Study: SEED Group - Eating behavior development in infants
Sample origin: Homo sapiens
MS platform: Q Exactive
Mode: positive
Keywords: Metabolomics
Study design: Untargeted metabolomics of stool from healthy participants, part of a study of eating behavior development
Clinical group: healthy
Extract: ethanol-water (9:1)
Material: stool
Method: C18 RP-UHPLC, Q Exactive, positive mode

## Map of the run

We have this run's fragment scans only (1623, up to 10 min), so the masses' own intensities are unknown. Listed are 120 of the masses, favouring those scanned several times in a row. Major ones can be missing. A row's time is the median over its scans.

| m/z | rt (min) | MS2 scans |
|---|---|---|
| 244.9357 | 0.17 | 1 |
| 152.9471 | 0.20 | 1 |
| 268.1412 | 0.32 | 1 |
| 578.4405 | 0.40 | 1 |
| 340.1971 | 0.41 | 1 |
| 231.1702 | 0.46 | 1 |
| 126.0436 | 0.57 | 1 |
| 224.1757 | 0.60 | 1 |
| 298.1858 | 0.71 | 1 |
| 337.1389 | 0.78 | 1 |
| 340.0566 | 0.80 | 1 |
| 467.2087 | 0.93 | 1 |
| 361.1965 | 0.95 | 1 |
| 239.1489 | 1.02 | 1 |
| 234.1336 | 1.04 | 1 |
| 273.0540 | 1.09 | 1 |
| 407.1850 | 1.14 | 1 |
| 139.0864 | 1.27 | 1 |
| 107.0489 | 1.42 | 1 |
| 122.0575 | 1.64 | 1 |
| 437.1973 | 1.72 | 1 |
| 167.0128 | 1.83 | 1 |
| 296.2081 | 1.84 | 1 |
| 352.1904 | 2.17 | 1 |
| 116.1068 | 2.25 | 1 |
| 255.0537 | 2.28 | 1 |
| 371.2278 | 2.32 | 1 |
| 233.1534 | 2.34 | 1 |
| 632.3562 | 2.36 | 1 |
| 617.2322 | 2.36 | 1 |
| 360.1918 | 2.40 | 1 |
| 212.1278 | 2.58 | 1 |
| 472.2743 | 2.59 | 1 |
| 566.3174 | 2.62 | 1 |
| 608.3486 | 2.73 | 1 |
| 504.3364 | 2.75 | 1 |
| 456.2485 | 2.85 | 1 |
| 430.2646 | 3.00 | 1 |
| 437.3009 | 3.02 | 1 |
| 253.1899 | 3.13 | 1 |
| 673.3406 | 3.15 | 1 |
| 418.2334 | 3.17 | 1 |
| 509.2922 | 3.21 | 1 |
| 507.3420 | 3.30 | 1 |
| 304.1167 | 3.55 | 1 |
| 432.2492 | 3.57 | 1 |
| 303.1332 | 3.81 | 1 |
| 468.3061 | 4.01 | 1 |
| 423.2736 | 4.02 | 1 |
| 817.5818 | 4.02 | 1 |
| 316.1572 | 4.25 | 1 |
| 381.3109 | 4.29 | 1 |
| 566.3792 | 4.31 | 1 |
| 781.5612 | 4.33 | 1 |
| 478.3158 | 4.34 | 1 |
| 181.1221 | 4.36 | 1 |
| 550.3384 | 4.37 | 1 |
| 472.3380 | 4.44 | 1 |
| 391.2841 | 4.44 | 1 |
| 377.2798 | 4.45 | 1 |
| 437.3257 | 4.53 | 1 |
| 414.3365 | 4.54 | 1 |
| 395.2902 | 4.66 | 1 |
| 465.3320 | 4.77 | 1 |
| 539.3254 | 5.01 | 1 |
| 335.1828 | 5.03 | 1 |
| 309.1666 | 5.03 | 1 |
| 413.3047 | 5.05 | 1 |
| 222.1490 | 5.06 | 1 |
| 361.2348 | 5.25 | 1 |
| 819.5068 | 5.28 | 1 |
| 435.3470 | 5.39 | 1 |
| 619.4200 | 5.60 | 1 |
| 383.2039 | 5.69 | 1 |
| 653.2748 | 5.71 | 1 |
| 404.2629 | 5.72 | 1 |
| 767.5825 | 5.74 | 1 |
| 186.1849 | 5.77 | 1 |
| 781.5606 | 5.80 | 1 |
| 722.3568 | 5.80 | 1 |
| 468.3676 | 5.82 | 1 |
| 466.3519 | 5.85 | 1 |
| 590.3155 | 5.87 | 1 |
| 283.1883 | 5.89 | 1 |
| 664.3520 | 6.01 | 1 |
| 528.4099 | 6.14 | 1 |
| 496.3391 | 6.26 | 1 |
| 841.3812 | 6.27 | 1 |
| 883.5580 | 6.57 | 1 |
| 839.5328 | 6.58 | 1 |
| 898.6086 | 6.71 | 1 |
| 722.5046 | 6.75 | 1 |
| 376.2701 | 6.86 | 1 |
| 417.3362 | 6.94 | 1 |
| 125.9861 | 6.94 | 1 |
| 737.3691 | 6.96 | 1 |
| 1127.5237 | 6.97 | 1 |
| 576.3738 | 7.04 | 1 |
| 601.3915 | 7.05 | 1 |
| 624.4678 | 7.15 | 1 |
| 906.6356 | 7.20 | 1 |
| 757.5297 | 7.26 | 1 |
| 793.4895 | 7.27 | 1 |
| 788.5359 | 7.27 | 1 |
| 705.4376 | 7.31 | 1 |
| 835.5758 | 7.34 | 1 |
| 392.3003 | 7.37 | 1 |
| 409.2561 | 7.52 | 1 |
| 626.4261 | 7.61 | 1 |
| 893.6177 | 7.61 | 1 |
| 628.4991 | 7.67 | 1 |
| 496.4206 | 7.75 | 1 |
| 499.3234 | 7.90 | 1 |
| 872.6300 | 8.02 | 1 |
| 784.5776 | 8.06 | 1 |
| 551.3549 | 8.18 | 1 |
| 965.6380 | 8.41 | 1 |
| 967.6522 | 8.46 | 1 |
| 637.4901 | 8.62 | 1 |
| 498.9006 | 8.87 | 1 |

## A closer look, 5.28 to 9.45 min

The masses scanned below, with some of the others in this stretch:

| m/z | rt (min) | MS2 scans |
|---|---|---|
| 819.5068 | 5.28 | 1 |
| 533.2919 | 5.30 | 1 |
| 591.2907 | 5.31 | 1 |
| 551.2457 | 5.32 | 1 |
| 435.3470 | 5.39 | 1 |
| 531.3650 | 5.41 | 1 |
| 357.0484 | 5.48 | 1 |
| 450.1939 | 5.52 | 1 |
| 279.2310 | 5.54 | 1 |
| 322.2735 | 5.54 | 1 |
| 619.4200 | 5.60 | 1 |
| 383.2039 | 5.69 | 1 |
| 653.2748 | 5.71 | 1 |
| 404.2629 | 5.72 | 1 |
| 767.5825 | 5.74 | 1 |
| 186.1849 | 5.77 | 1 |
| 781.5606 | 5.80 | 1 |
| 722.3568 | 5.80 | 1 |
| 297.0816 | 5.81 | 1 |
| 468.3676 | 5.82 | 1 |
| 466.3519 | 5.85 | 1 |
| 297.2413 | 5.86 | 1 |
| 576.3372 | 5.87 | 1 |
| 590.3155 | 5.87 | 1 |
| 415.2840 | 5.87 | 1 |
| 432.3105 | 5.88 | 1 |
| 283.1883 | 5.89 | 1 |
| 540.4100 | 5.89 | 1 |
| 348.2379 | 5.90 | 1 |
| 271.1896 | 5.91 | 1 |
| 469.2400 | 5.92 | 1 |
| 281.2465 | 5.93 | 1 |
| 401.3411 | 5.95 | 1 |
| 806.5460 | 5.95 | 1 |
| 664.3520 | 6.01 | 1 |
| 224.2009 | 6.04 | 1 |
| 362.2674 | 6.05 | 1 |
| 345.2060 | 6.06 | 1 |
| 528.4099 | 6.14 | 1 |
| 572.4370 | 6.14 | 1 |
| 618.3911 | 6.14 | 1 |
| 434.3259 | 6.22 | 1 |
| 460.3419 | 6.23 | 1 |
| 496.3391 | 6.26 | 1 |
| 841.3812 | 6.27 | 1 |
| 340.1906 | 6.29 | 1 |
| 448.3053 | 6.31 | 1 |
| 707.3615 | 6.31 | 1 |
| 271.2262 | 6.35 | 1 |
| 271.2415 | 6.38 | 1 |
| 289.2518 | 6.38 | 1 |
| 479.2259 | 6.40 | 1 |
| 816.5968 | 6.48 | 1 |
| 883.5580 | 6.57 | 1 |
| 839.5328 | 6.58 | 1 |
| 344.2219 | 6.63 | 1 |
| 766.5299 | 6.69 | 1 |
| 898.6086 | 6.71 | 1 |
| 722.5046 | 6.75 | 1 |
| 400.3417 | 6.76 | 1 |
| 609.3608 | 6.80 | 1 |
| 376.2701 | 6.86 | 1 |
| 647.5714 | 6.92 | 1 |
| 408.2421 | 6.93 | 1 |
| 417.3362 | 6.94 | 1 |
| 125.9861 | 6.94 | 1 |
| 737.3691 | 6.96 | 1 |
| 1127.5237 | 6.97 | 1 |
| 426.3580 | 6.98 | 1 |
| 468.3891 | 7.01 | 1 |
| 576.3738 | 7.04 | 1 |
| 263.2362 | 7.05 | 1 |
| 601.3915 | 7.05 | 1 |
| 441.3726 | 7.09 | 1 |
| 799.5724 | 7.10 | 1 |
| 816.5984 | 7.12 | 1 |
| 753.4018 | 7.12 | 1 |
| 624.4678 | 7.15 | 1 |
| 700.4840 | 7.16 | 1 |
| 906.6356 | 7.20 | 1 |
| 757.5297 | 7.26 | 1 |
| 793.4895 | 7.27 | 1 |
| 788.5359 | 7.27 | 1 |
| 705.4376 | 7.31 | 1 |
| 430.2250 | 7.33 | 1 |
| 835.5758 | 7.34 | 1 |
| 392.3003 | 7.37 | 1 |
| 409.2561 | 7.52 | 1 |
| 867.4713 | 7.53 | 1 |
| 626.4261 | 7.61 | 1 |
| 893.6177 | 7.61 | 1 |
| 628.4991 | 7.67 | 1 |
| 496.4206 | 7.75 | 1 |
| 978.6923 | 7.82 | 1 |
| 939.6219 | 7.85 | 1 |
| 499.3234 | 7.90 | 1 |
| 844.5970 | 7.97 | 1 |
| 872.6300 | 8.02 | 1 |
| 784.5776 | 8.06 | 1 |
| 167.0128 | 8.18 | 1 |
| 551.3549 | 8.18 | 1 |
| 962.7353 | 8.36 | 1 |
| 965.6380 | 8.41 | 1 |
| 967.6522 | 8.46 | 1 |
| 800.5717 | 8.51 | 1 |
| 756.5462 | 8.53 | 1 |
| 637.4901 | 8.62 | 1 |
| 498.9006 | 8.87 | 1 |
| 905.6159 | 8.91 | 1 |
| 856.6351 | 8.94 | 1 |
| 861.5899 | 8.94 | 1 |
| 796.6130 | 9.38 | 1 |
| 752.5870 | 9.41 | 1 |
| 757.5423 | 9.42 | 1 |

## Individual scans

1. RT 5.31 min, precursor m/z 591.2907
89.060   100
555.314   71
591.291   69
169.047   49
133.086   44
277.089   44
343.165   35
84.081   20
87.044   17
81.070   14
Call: Mass differences fit HCl to 555.314. Fragments with one fitting formula: 133.086 C6H13O3+, 89.060 C4H9O2+, 87.044 C4H7O2+, 84.081 C5H10N+, 81.070 C6H9+. Often a marker: 133.086 (polyethylene glycol unit), 89.060 (polyethylene glycol unit), 84.081 (lysine or pipecolate immonium); isomers are possible.

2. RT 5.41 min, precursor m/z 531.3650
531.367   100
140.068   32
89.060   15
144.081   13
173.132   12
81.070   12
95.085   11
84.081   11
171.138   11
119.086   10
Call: Fragments with one fitting formula: 173.132 C13H17+, 171.138 C10H19O2+, 144.081 C10H10N+, 119.086 C9H11+, 95.085 C7H11+, 89.060 C4H9O2+, 84.081 C5H10N+, 81.070 C6H9+. Often a marker: 89.060 (polyethylene glycol unit), 84.081 (lysine or pipecolate immonium); isomers are possible.

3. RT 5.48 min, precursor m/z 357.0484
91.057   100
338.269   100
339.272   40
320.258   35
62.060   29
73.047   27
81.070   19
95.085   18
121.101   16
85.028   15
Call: Fragments with one fitting formula: 121.101 C9H13+, 95.085 C7H11+, 85.028 C4H5O2+, 81.070 C6H9+, 62.060 C2H8NO+.

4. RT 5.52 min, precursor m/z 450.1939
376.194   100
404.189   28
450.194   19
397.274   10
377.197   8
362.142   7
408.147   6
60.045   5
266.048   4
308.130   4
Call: Mass differences fit CH2O2 to 404.189, C2H2O3 to 376.194. Formula candidates: C23H32NO6S+ 0.80. Top candidate: [M+H]+ of C23H31NO6S. Assuming C23H32NO6S+: peaks explained: 408.147 C20H26NO6S+, 404.189 C22H30NO4S+, 376.194 C21H30NO3S+, 362.142 C19H24NO4S+, 266.048 C12H12NO4S+, 60.045 C2H6NO+.

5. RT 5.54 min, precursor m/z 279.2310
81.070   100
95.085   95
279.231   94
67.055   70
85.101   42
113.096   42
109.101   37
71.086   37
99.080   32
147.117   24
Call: Ion formula C18H31O2+; adduct and structure open. Class: Fatty Acyls.
Assigned peaks: m/z 67.055 C5H7+ | m/z 71.086 C5H11+ | m/z 81.070 C6H9+ | m/z 85.101 C6H13+ | m/z 95.085 C7H11+ | m/z 99.080 C6H11O+ | m/z 109.101 C8H13+ | m/z 113.096 C7H13O+ | m/z 147.117 C11H15+ | m/z 279.231 C18H31O2+ precursor

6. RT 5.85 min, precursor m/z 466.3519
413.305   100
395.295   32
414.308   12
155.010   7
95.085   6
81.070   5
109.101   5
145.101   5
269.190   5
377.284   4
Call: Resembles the [M+NH4]+ spectrum of trihydroxycholestanoic acid (CC(CCCC(C)C1CCC2C3C(O)CC4CC(O)CCC4(C)C3CC(O)C12C)C(=O)O, m/z 468.3684); the precursor differs by -H2. Ion C27H48NO5+, neutral C27H44O5. Treat the relationship as a lead only.
Assigned peaks: m/z 81.070 C6H9+ | m/z 95.085 C7H11+ | m/z 109.101 C8H13+ | m/z 145.101 C11H13+ | m/z 377.284 C27H37O+ | m/z 395.295 C27H39O2+ | m/z 413.305 C27H41O3+ (loss of 2 H2O + NH3)

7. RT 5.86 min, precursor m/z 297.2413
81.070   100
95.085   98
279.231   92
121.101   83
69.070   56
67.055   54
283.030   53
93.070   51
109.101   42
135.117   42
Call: Ion formula C18H33O3+; adduct and structure open.
Assigned peaks: m/z 67.055 C5H7+ | m/z 69.070 C5H9+ | m/z 81.070 C6H9+ | m/z 93.070 C7H9+ | m/z 95.085 C7H11+ | m/z 109.101 C8H13+ | m/z 121.101 C9H13+ | m/z 135.117 C10H15+ | m/z 279.231 C18H31O2+ (loss of H2O)

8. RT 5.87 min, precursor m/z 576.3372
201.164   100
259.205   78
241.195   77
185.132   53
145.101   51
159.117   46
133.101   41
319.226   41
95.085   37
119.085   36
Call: Level 3: related to the [M+NH4]+ ion of a known compound, C=C1C(OC2OC(CO)C(O)C(O)C2O)CC2C(C)(C)C(O)CCC2(C)C1CCC(C)=CCOC(=O)CC(=O)O, with -C (-12.0000 Da). Likely C28H46O11, observed as [M+NH4]+. The scaffold is a hypothesis.
Assigned peaks: m/z 95.085 C7H11+ | m/z 119.085 C9H11+ | m/z 133.101 C10H13+ | m/z 145.101 C11H13+ | m/z 159.117 C12H15+ | m/z 185.132 C14H17+ | m/z 201.164 C15H21+ | m/z 241.195 C18H25+

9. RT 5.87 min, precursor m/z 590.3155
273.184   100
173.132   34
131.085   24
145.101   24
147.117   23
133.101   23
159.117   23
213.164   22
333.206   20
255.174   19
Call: Ion C28H48NO12+, likely [M+NH4]+ of C28H44O12; structure open.
Assigned peaks: m/z 131.085 C10H11+ | m/z 133.101 C10H13+ | m/z 145.101 C11H13+ | m/z 147.117 C11H15+ | m/z 159.117 C12H15+ | m/z 173.132 C13H17+ | m/z 213.164 C16H21+ | m/z 255.174 C18H23O+ | m/z 273.184 C18H25O2+ | m/z 333.206 C20H29O4+

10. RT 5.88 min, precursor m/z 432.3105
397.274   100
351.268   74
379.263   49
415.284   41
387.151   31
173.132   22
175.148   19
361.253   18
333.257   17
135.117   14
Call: Ion C26H42NO4+, likely [M+NH4]+ of C26H38O4; structure open.
Assigned peaks: m/z 135.117 C10H15+ | m/z 173.132 C13H17+ | m/z 175.148 C13H19+ | m/z 333.257 C25H33+ | m/z 351.268 C25H35O+ | m/z 361.253 C26H33O+ | m/z 379.263 C26H35O2+ (loss of 2 H2O + NH3) | m/z 397.274 C26H37O3+ (loss of H2O + NH3) | m/z 415.284 C26H39O4+ (loss of NH3)
Chance of each structure for C26H38O4 [M+NH4]+: CC=C1CCC2(C)C(CC(=O)C3C2CC(=O)C2(C)C(C(C)CCC(=O)O)CCC32)C1 11% | other 89%

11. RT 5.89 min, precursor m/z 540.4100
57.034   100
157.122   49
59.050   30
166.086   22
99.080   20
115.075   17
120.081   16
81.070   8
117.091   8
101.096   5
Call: Ion formula C27H58NO9+; adduct and structure open. Class: Organooxygen compounds.
Assigned peaks: m/z 57.034 C3H5O+ | m/z 59.050 C3H7O+ | m/z 81.070 C6H9+ | m/z 99.080 C6H11O+ | m/z 101.096 C6H13O+ | m/z 115.075 C6H11O2+ | m/z 117.091 C6H13O2+ | m/z 157.122 C9H17O2+ | m/z 166.086 C9H12NO2+

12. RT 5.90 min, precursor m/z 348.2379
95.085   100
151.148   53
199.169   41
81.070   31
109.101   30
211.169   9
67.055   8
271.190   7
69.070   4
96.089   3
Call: Ion formula C17H34NO6+; adduct and structure open.
Assigned peaks: m/z 67.055 C5H7+ | m/z 81.070 C6H9+ | m/z 95.085 C7H11+ | m/z 109.101 C8H13+ | m/z 151.148 C11H19+ | m/z 199.169 C12H23O2+ | m/z 211.169 C13H23O2+ | m/z 271.190 C15H27O4+ (loss of C2H7NO2)

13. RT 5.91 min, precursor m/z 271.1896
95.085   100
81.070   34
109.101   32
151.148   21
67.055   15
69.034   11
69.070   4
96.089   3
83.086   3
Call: Ion C15H27O4+, likely [M+H]+ of C15H26O4; structure open.
Assigned peaks: m/z 67.055 C5H7+ | m/z 69.034 C4H5O+ | m/z 69.070 C5H9+ | m/z 81.070 C6H9+ | m/z 95.085 C7H11+ | m/z 109.101 C8H13+ | m/z 151.148 C11H19+

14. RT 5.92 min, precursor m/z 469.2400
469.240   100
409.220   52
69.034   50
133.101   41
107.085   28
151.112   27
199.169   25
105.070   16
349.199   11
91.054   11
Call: Ion C22H38NaO9+, likely [M+Na]+ of C22H38O9; structure open.
Assigned peaks: m/z 69.034 C4H5O+ | m/z 91.054 C7H7+ | m/z 105.070 C8H9+ | m/z 107.085 C8H11+ | m/z 133.101 C10H13+ | m/z 151.112 C10H15O+ | m/z 199.169 C12H23O2+ | m/z 349.199 C18H30NaO5+ | m/z 409.220 C20H34NaO7+ (loss of C2H4O2) | m/z 469.240 C22H38NaO9+ precursor

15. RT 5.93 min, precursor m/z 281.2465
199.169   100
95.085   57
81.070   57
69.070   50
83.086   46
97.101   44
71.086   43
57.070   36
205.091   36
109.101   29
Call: Ion formula C18H33O2+; adduct and structure open. Class: Fatty Acyls.
Assigned peaks: m/z 57.070 C4H9+ | m/z 69.070 C5H9+ | m/z 71.086 C5H11+ | m/z 81.070 C6H9+ | m/z 83.086 C6H11+ | m/z 95.085 C7H11+ | m/z 97.101 C7H13+ | m/z 109.101 C8H13+ | m/z 199.169 C12H23O2+ (loss of C6H10)

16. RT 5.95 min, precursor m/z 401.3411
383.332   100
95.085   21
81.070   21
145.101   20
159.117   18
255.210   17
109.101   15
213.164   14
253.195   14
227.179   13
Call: Ion formula C27H45O2+; adduct and structure open. Class: Steroids and steroid derivatives.
Assigned peaks: m/z 81.070 C6H9+ | m/z 95.085 C7H11+ | m/z 109.101 C8H13+ | m/z 145.101 C11H13+ | m/z 159.117 C12H15+ | m/z 213.164 C16H21+ | m/z 227.179 C17H23+ | m/z 255.210 C19H27+ | m/z 383.332 C27H43O+ (loss of H2O)

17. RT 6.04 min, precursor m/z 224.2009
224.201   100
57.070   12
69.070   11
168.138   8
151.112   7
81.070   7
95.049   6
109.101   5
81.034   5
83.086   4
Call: Level 2: Pellitorine | C14H25NO | [M+H]+ | CCCCCC=CC=CC(=O)NCC(C)C A positional isomer or stereoisomer could give the same spectrum. Belongs to Lipids and lipid-like molecules > Fatty Acyls.
Assigned peaks: m/z 57.070 C4H9+ | m/z 69.070 C5H9+ | m/z 81.034 C5H5O+ | m/z 81.070 C6H9+ | m/z 83.086 C6H11+ | m/z 95.049 C6H7O+ | m/z 109.101 C8H13+ | m/z 151.112 C10H15O+ (loss of C4H11N) | m/z 168.138 C10H18NO+ (loss of C4H8) | m/z 224.201 C14H26NO+ precursor

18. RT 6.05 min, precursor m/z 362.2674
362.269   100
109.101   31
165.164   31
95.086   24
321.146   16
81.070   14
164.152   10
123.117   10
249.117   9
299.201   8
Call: Fragments with one fitting formula: 165.164 C12H21+, 123.117 C9H15+, 109.101 C8H13+, 95.086 C7H11+, 81.070 C6H9+. Formula candidates: C22H36NO3+ 0.18.

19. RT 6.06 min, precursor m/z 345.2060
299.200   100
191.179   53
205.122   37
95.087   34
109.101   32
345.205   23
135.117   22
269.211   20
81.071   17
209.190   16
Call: Ion formula C21H29O4+; adduct and structure open.
Assigned peaks: m/z 109.101 C8H13+ | m/z 135.117 C10H15+ | m/z 191.179 C14H23+ | m/z 205.122 C13H17O2+ | m/z 209.190 C14H25O+ | m/z 299.200 C20H27O2+ (loss of CH2O2) | m/z 345.205 C21H29O4+ precursor

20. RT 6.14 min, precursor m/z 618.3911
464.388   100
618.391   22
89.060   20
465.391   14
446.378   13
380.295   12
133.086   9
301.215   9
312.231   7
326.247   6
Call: Fragments with one fitting formula: 133.086 C6H13O3+, 89.060 C4H9O2+. Often a marker: 89.060 (polyethylene glycol unit); isomers are possible.

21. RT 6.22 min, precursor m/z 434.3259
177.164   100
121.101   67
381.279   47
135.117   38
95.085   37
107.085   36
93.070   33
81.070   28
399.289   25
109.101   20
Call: Ion formula C26H44NO4+; adduct and structure open.
Assigned peaks: m/z 81.070 C6H9+ | m/z 93.070 C7H9+ | m/z 95.085 C7H11+ | m/z 107.085 C8H11+ | m/z 109.101 C8H13+ | m/z 121.101 C9H13+ | m/z 135.117 C10H15+ | m/z 177.164 C13H21+ | m/z 381.279 C26H37O2+ (loss of 2 H2O + NH3) | m/z 399.289 C26H39O3+ (loss of H2O + NH3)

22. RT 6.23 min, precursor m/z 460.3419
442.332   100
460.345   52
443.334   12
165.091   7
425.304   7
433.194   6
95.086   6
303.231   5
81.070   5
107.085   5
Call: Ion formula C28H46NO4+; adduct and structure open.
Assigned peaks: m/z 81.070 C6H9+ | m/z 95.086 C7H11+ | m/z 107.085 C8H11+ | m/z 165.091 C10H13O2+ | m/z 303.231 C20H31O2+ | m/z 425.304 C28H41O3+ (loss of H2O + NH3) | m/z 442.332 C28H44NO3+ (loss of H2O) | m/z 460.345 C28H46NO4+ precursor

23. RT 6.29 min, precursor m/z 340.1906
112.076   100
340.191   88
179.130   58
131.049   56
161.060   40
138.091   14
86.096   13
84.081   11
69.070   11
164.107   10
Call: Ion formula C21H26NO3+; adduct and structure open. Class: Benzodioxoles.
Assigned peaks: m/z 69.070 C5H9+ | m/z 84.081 C5H10N+ | m/z 86.096 C5H12N+ | m/z 112.076 C6H10NO+ | m/z 131.049 C9H7O+ | m/z 138.091 C8H12NO+ | m/z 161.060 C10H9O2+ | m/z 164.107 C10H14NO+ | m/z 179.130 C11H17NO+• | m/z 340.191 C21H26NO3+ precursor

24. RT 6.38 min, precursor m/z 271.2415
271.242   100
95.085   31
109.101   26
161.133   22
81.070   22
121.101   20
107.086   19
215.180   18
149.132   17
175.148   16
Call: Ion formula C20H31+; adduct and structure open.
Assigned peaks: m/z 81.070 C6H9+ | m/z 95.085 C7H11+ | m/z 107.086 C8H11+ | m/z 109.101 C8H13+ | m/z 121.101 C9H13+ | m/z 149.132 C11H17+ | m/z 161.133 C12H17+ | m/z 175.148 C13H19+ (loss of C7H12) | m/z 215.180 C16H23+ (loss of C4H8) | m/z 271.242 C20H31+ precursor

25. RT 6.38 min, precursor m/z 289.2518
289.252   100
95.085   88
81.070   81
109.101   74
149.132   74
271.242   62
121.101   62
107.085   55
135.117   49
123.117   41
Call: Ion formula C20H33O+; adduct and structure open.
Assigned peaks: m/z 81.070 C6H9+ | m/z 95.085 C7H11+ | m/z 107.085 C8H11+ | m/z 109.101 C8H13+ | m/z 121.101 C9H13+ | m/z 123.117 C9H15+ | m/z 135.117 C10H15+ | m/z 149.132 C11H17+ | m/z 271.242 C20H31+ (loss of H2O) | m/z 289.252 C20H33O+ precursor

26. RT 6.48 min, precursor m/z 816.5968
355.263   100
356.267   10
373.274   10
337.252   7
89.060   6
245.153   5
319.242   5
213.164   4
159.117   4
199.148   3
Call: [M+NH4]+ of C48H78O9; best candidate, uncertain: CC(CCC(=O)OC1CCC2(C)C(C1)CC(O)C1C2CC(O)C2(C)C(C(C)CCC(=O)O)CCC12)C1CCC2C3C(O)CC4CC(O)CCC4(C)C3CC(O)C12C.
Assigned peaks: m/z 213.164 C16H21+ | m/z 245.153 C16H21O2+ | m/z 319.242 C24H31+ | m/z 337.252 C24H33O+ | m/z 355.263 C24H35O2+ | m/z 373.274 C24H37O3+
Chance of each structure for C48H78O9 [M+NH4]+: CC(CCC(=O)OC1CCC2(C)C(C1)CC(O)C1C2CC(O)C2(C)C(C(C)CCC(=O)O)CCC12)C1CCC2C3C(O)CC4CC(O)CCC4(C)C3CC(O)C12C 51% | other 49%

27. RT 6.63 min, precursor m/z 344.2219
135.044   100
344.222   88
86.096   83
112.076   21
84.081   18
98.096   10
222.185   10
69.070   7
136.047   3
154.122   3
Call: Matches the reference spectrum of Piperolein B. Formula C21H29NO3, ion [M+H]+, structure C(CCCCC=Cc1ccc2c(c1)OCO2)CC(=O)N1CCCCC1. Compound class: Benzodioxoles.
Assigned peaks: m/z 69.070 C5H9+ | m/z 84.081 C5H10N+ tetrahydropyridinium (piperidine type) | m/z 86.096 C5H12N+ | m/z 98.096 C6H12N+ | m/z 112.076 C6H10NO+ | m/z 135.044 C8H7O2+ | m/z 154.122 C9H16NO+ | m/z 222.185 C14H24NO+ | m/z 344.222 C21H30NO3+ precursor

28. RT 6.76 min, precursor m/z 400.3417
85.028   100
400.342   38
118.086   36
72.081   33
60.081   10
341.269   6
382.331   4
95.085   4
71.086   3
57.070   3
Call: Fragments are those of a acylcarnitine. Mass fits CAR 16:0, C23H45NO4, as [M+H]+.
Assigned peaks: m/z 60.081 C3H10N+ | m/z 72.081 C4H10N+ | m/z 85.028 C4H5O2+ | m/z 118.086 C5H12NO2+ | m/z 341.269 C20H37O4+ (loss of C3H9N) | m/z 382.331 C23H44NO3+ (loss of H2O) | m/z 400.342 C23H46NO4+ precursor

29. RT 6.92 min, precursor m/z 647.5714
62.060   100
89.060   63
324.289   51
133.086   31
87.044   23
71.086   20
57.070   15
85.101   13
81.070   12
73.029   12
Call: Tentatively the lipid NAE 18:2 (C20H37NO2, [2M+H]+). Another ion of the same compound would help confirm this.
Assigned peaks: m/z 57.070 C4H9+ | m/z 62.060 C2H8NO+ | m/z 71.086 C5H11+ | m/z 73.029 C3H5O2+ | m/z 81.070 C6H9+ | m/z 85.101 C6H13+ | m/z 87.044 C4H7O2+ | m/z 324.289 C20H38NO2+

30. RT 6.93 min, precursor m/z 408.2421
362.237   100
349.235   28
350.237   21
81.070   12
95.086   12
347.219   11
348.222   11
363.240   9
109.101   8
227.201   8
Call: Mass differences fit CH2O2 to 362.237, C2H4O2 to 348.222. Fragments with one fitting formula: 109.101 C8H13+, 95.086 C7H11+, 81.070 C6H9+.

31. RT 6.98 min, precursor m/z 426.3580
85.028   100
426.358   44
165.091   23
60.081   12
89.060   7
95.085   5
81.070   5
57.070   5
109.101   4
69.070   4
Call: Level 3: CAR 18:1 | C25H47NO4 | [M+H]+. The chain is known only by its carbons and double bonds.
Assigned peaks: m/z 57.070 C4H9+ | m/z 60.081 C3H10N+ | m/z 81.070 C6H9+ | m/z 85.028 C4H5O2+ | m/z 95.085 C7H11+ | m/z 165.091 C10H13O2+ | m/z 426.358 C25H48NO4+ precursor

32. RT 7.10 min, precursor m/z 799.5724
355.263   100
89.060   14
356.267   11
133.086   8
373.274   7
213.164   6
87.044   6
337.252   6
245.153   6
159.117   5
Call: Fragments with one fitting formula: 159.117 C12H15+, 133.086 C6H13O3+, 89.060 C4H9O2+, 87.044 C4H7O2+.

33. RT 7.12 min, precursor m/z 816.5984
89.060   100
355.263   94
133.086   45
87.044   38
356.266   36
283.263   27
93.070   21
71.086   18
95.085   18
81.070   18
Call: Fragments with one fitting formula: 133.086 C6H13O3+, 95.085 C7H11+, 93.070 C7H9+, 89.060 C4H9O2+, 87.044 C4H7O2+, 81.070 C6H9+, 71.086 C5H11+. Often a marker: 133.086 (polyethylene glycol unit), 89.060 (polyethylene glycol unit); isomers are possible.

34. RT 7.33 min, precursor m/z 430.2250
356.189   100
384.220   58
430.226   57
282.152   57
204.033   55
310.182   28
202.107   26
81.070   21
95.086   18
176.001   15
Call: Mass differences fit CH2O2 to 384.220. Formula candidates: C21H36NO6S+ 0.89. Top candidate: [M+H]+ of C21H35NO6S. Assuming C21H36NO6S+: peaks explained: 384.220 C20H34NO4S+, 356.189 C18H30NO4S+, 310.182 C17H28NO2S+, 282.152 C15H24NO2S+, 204.033 C7H10NO4S+, 202.107 C9H16NO4+, 176.001 C5H6NO4S+, 95.086 C7H11+, 81.070 C6H9+.

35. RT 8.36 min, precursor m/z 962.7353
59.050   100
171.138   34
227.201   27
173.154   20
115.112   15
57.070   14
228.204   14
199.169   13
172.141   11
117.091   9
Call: Fragments with one fitting formula: 173.154 C10H21O2+, 171.138 C10H19O2+, 117.091 C6H13O2+, 115.112 C7H15O+, 59.050 C3H7O+, 57.070 C4H9+.

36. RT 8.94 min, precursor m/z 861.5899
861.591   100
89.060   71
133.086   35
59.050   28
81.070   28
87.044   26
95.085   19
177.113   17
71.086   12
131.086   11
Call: Ion C44H86NaO14+, likely [M+Na]+ of C44H86O14; structure open. Another ion of the same compound would help confirm this.
Assigned peaks: m/z 59.050 C3H7O+ | m/z 71.086 C5H11+ | m/z 81.070 C6H9+ | m/z 87.044 C4H7O2+ | m/z 89.060 C4H9O2+ | m/z 95.085 C7H11+ | m/z 131.086 C10H11+ | m/z 133.086 C6H13O3+ | m/z 177.113 C8H17O4+ | m/z 861.591 C44H86NaO14+ precursor

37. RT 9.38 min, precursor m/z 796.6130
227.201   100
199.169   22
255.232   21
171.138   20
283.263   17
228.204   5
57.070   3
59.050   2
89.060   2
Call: [M+NH4]+ of C42H82O12; a weak lead is CCCCCCCCCCCCCCCC(=O)OCCOCCOCCOCCOCCOCCOCCOCCOCCOC(=O)CCCCCCC or something close to it.
Assigned peaks: m/z 171.138 C10H19O2+ | m/z 199.169 C12H23O2+ | m/z 227.201 C14H27O2+ | m/z 255.232 C16H31O2+ | m/z 283.263 C18H35O2+
Chance of each structure for C42H82O12 [M+NH4]+: CCCCCCCCCCCCCCCC(=O)OCCOCCOCCOCCOCCOCCOCCOCCOCCOC(=O)CCCCCCC 30% | CCCCCCCCCCCC(=O)OCCOCCOCCOCCOCCOCCOCCOCCOCCOC(=O)CCCCCCCCCCC 26% | CCCCCCCCCCCCCCCC(=O)OCCOCCOCCOCCOCCOCCOCCOCCOCCOC(=O)C(CC)CCCC 4% | other 40%

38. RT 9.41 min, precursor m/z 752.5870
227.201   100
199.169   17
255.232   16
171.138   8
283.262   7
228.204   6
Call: [M+NH4]+ of C40H78O11; a weak lead is CCCCCCCCCCCC(=O)OCCOCCOCCOCCOCCOCCOCCOCCOC(=O)CCCCCCCCCCC or something close to it. Class: Glycerolipids.
Assigned peaks: m/z 171.138 C10H19O2+ | m/z 199.169 C12H23O2+ | m/z 227.201 C14H27O2+ | m/z 255.232 C16H31O2+ | m/z 283.262 C18H35O2+

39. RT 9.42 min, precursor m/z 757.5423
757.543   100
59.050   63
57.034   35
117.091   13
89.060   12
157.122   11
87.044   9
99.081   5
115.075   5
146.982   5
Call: Elutes with scan 38, and together they fit one molecule, C40H78O11, as [M+NH4]+ there and [M+Na]+ here. The ion is then C40H78NaO11+.
Assigned peaks: m/z 57.034 C3H5O+ | m/z 59.050 C3H7O+ | m/z 87.044 C4H7O2+ | m/z 99.081 C6H11O+ | m/z 115.075 C6H11O2+ | m/z 117.091 C6H13O2+ | m/z 157.122 C9H17O2+ | m/z 757.543 C40H78NaO11+ precursor

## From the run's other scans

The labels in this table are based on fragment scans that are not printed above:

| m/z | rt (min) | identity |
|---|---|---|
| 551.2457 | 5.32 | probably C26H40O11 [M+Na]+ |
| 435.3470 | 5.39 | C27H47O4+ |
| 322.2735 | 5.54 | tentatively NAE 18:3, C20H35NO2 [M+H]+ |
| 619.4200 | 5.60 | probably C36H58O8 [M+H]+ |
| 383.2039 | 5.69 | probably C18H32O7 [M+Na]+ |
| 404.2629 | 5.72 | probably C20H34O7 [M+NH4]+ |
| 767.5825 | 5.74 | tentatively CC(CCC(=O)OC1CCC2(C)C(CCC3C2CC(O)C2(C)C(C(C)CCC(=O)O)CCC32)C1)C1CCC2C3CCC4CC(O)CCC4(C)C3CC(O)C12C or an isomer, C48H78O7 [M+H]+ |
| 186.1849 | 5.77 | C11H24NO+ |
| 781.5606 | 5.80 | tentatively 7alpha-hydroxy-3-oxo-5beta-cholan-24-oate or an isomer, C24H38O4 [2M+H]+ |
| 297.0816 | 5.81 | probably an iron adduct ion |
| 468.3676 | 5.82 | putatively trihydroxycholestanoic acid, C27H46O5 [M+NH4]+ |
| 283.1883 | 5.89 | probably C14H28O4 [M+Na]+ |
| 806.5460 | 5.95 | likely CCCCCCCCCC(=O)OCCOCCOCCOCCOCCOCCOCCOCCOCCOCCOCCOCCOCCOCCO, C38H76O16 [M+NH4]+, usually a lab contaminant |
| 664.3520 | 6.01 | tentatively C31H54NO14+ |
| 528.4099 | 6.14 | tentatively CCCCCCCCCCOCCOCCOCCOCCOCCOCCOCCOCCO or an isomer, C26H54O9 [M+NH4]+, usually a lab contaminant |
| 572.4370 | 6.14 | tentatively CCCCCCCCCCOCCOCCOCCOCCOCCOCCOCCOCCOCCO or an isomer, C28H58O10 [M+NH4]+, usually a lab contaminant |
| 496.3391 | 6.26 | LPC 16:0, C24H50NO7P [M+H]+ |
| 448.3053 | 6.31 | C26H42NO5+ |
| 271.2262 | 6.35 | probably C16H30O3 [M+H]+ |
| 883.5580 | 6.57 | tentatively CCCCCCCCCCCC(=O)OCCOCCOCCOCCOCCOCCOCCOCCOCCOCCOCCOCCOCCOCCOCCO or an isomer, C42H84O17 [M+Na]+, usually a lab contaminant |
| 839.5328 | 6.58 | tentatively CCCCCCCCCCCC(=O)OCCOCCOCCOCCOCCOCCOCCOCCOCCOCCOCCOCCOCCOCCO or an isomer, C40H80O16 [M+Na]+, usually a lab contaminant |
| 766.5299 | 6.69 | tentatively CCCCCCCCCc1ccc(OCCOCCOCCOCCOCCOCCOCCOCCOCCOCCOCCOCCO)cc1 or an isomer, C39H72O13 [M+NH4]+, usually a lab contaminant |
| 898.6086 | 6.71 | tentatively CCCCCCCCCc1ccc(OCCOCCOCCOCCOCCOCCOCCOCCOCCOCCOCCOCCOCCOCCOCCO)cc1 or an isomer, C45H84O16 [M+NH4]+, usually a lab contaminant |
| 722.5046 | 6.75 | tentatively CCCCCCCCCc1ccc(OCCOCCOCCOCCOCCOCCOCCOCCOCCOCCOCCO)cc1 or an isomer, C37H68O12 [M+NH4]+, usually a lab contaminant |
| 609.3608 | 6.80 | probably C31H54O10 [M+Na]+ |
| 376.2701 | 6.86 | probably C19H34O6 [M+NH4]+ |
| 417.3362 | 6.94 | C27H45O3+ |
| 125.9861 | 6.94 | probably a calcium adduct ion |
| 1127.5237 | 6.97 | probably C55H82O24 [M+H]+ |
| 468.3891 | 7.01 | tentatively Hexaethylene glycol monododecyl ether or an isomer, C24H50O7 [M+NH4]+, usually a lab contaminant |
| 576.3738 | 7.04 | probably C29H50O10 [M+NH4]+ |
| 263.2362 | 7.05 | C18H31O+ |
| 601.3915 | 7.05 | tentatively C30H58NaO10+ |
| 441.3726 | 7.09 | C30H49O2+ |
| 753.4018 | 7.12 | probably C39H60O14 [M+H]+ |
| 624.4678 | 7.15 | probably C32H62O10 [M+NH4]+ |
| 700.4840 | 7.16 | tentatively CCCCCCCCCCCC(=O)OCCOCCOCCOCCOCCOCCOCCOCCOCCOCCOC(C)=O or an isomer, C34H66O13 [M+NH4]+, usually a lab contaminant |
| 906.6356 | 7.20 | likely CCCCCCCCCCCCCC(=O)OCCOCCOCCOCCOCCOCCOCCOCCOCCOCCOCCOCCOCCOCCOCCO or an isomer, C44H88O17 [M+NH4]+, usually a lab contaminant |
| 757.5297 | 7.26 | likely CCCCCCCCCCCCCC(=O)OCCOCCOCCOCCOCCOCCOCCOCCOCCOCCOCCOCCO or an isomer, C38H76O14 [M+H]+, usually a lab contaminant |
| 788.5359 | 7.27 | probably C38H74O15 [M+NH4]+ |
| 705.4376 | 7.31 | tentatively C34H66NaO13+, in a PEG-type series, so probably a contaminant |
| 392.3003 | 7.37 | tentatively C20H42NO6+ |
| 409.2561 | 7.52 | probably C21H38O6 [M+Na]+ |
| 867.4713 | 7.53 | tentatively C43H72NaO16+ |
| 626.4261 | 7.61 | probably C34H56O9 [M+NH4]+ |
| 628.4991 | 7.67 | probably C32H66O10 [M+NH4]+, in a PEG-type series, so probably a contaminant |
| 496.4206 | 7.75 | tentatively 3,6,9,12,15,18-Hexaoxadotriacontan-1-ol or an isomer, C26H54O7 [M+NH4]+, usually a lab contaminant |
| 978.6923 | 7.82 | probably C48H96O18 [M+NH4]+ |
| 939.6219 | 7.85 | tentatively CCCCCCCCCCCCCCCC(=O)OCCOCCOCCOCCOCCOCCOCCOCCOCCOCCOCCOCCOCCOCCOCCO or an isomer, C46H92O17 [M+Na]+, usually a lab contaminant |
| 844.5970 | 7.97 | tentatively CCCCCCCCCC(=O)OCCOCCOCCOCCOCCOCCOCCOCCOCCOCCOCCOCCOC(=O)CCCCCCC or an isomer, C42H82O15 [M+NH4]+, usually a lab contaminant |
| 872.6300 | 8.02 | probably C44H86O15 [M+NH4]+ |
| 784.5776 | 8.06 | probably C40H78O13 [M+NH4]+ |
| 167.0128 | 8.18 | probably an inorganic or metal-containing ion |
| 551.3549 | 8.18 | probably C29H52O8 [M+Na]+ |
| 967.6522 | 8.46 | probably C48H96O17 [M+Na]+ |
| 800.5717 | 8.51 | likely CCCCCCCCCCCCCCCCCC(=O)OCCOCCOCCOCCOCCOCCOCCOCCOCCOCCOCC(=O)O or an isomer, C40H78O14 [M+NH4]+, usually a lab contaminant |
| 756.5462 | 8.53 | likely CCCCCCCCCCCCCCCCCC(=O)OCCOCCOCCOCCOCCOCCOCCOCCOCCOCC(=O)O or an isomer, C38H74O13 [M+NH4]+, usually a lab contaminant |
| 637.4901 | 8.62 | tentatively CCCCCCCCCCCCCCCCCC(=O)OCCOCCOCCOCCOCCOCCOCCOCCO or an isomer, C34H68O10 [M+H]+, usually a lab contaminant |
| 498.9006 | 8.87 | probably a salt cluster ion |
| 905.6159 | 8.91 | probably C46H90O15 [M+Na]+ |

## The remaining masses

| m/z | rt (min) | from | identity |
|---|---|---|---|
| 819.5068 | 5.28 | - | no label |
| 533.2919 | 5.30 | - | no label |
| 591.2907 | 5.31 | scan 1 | no label |
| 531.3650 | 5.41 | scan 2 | no label |
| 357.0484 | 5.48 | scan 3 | no label |
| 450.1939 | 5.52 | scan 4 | no label |
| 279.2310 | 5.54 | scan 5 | C18H31O2+ |
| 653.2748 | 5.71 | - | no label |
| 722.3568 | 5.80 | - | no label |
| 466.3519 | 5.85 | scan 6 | probably C27H44O5 [M+NH4]+ |
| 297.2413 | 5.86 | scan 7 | C18H33O3+ |
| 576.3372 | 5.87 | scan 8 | probably C28H46O11 [M+NH4]+ |
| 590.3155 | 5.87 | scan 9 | probably C28H44O12 [M+NH4]+ |
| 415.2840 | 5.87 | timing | probably [M+H]+ of the molecule that gives 432.3105 (C26H38O4) |
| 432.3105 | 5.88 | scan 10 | probably C26H38O4 [M+NH4]+ |
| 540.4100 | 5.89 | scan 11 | C27H58NO9+ |
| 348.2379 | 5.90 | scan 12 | C17H34NO6+ |
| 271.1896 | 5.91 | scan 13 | probably C15H26O4 [M+H]+ |
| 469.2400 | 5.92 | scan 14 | probably C22H38O9 [M+Na]+ |
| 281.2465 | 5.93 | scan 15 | C18H33O2+ |
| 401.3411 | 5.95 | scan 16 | C27H45O2+ |
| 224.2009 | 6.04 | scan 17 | putatively Pellitorine, C14H25NO [M+H]+ |
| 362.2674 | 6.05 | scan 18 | no label |
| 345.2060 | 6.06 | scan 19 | C21H29O4+ |
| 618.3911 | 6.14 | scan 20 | no label |
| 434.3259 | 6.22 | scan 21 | C26H44NO4+ |
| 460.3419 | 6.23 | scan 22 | C28H46NO4+ |
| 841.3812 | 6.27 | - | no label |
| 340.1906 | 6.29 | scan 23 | C21H26NO3+ |
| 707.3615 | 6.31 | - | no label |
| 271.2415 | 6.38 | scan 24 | C20H31+ |
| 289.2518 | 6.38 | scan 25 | C20H33O+ |
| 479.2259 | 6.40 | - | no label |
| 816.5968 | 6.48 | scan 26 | tentatively CC(CCC(=O)OC1CCC2(C)C(C1)CC(O)C1C2CC(O)C2(C)C(C(C)CCC(=O)O)CCC12)C1CCC2C3C(O)CC4CC(O)CCC4(C)C3CC(O)C12C, C48H78O9 [M+NH4]+ |
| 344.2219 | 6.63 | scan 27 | putatively Piperolein B, C21H29NO3 [M+H]+ |
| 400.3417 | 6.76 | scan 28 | CAR 16:0, C23H45NO4 [M+H]+ |
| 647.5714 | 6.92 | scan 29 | tentatively NAE 18:2, C20H37NO2 [2M+H]+ |
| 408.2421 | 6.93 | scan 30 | no label |
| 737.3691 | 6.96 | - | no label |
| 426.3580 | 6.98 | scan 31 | CAR 18:1, C25H47NO4 [M+H]+ |
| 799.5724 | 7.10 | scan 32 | no label |
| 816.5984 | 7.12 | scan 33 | no label |
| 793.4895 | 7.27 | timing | probably [M+Na]+ of the molecule that gives 788.5359 (C38H74O15) |
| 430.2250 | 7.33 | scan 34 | no label |
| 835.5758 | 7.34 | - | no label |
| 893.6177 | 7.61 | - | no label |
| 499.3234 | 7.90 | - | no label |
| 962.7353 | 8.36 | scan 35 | no label |
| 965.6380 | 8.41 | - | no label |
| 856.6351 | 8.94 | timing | probably [M+NH4]+ of the molecule that gives 861.5899 (C44H86O14) |
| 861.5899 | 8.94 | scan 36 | probably C44H86O14 [M+Na]+ |
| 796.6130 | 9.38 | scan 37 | tentatively CCCCCCCCCCCCCCCC(=O)OCCOCCOCCOCCOCCOCCOCCOCCOCCOC(=O)CCCCCCC or an isomer, C42H82O12 [M+NH4]+, usually a lab contaminant |
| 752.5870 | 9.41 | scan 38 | tentatively CCCCCCCCCCCC(=O)OCCOCCOCCOCCOCCOCCOCCOCCOC(=O)CCCCCCCCCCC or an isomer, C40H78O11 [M+NH4]+, usually a lab contaminant |
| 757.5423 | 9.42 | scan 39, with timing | probably [M+Na]+ of the molecule that gives 752.5870 (C40H78O11), usually a lab contaminant |

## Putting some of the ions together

- At 5.88 min, 2 masses probably come from one molecule, C26H38O4: 432.3105 [M+NH4]+ and 415.2840 [M+H]+.
- At 7.27 min, 2 masses probably come from one molecule, C38H74O15: 788.5359 [M+NH4]+ and 793.4895 [M+Na]+.
- At 8.94 min, 2 masses probably come from one molecule, C44H86O14: 861.5899 [M+Na]+ and 856.6351 [M+NH4]+.
- At 9.41 min, 2 masses probably come from one molecule, tentatively CCCCCCCCCCCC(=O)OCCOCCOCCOCCOCCOCCOCCOCCOC(=O)CCCCCCCCCCC or an isomer (C40H78O11), usually a lab contaminant: 752.5870 [M+NH4]+ and 757.5423 [M+Na]+.